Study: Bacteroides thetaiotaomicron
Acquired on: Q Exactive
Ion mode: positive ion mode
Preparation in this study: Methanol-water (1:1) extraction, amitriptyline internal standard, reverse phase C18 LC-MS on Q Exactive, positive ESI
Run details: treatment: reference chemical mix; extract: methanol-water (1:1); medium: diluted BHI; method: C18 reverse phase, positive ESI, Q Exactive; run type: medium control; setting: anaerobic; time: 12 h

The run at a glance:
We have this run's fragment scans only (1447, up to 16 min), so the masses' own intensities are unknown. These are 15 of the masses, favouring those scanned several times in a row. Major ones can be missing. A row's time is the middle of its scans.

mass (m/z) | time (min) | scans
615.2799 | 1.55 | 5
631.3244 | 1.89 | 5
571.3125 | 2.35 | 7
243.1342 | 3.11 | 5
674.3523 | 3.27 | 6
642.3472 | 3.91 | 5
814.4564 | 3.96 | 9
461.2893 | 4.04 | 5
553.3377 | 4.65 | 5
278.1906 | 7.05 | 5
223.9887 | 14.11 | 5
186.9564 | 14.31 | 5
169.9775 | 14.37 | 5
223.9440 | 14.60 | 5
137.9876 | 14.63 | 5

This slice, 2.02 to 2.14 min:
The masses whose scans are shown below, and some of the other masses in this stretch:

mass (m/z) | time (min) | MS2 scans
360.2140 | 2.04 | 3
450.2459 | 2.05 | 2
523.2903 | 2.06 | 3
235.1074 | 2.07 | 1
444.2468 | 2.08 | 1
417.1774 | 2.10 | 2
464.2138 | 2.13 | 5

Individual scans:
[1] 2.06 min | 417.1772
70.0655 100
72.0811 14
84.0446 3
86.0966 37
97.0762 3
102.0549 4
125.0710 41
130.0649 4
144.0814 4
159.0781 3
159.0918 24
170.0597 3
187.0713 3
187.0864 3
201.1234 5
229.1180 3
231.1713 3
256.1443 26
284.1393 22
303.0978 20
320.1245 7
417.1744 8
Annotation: [M+H]+ of C20H24N4O6; probably O=C(O)CC(NC(=O)C(Cc1c[nH]c2ccccc12)NC(=O)C1CCCN1)C(=O)O or a near isomer. Estimated probability 0.73. Class: Peptidomimetics.
Assigned peaks: 70.0655: C4H8N+ | 72.0811: C4H10N+ | 86.0966: C5H12N+ | 125.0710: C6H9N2O+ | 159.0918: C10H11N2+ | 201.1234: C9H17N2O3+ | 256.1443: C15H18N3O+ | 284.1393: C16H18N3O2+ | 303.0978: C15H15N2O5+ | 320.1245: C15H18N3O5+ (C5H7NO lost) | 417.1744: C20H25N4O6+ (precursor)

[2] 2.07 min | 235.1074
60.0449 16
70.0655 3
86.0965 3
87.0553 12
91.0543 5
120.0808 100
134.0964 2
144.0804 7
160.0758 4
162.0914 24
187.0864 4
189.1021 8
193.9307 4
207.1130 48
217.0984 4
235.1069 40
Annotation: [M+H]+ of C12H14N2O3; a weak lead is CYCLO(-PHE-SER), O=C1NC(Cc2ccccc2)C(=O)NC1CO or something close to it. Estimated probability 0.63. Class: Carboxylic acids and derivatives.
Assigned peaks: 60.0449: C2H6NO+ | 87.0553: C3H7N2O+ | 91.0543: C7H7+ | 120.0808: C8H10N+ | 144.0804: C10H10N+ (C2H5NO3 lost) | 162.0914: C10H12NO+ (C2H3NO2 lost) | 189.1021: C11H13N2O+ (CH2O2 lost) | 207.1130: C11H15N2O2+ (CO lost) | 235.1069: C12H15N2O3+ (precursor)

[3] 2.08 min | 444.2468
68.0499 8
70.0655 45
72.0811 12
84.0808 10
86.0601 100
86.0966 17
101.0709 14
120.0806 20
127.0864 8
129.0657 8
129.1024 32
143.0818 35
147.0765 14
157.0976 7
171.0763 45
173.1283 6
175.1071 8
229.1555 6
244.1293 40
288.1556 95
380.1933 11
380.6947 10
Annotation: Likely formula C19H33N5O7 ([M+H]+, ion C19H34N5O7+). Estimated probability 0.74.
Assigned peaks: 68.0499: C4H6N+ | 70.0655: C4H8N+ | 72.0811: C4H10N+ | 84.0808: C5H10N+ | 86.0601: C4H8NO+ | 86.0966: C5H12N+ | 101.0709: C4H9N2O+ | 120.0806: C8H10N+ | 127.0864: C6H11N2O+ | 129.0657: C5H9N2O2+ | 129.1024: C6H13N2O+ | 143.0818: C6H11N2O2+ | 147.0765: C5H11N2O3+ | 157.0976: C7H13N2O2+ | 171.0763: C7H11N2O3+ | 173.1283: C8H17N2O2+ | 175.1071: C7H15N2O3+ | 229.1555: C11H21N2O3+ | 244.1293: C10H18N3O4+ | 288.1556: C12H22N3O5+ | 380.1933: C17H26N5O5+

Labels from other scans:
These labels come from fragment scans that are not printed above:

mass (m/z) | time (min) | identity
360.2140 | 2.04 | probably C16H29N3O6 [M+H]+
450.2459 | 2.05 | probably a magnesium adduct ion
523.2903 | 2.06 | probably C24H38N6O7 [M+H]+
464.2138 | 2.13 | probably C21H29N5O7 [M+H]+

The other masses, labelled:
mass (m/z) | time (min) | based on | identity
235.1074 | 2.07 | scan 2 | tentatively CYCLO(-PHE-SER) or an isomer, C12H14N2O3 [M+H]+
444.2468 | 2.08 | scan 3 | probably C19H33N5O7 [M+H]+
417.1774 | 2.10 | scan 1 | likely O=C(O)CC(NC(=O)C(Cc1c[nH]c2ccccc12)NC(=O)C1CCCN1)C(=O)O or an isomer, C20H24N4O6 [M+H]+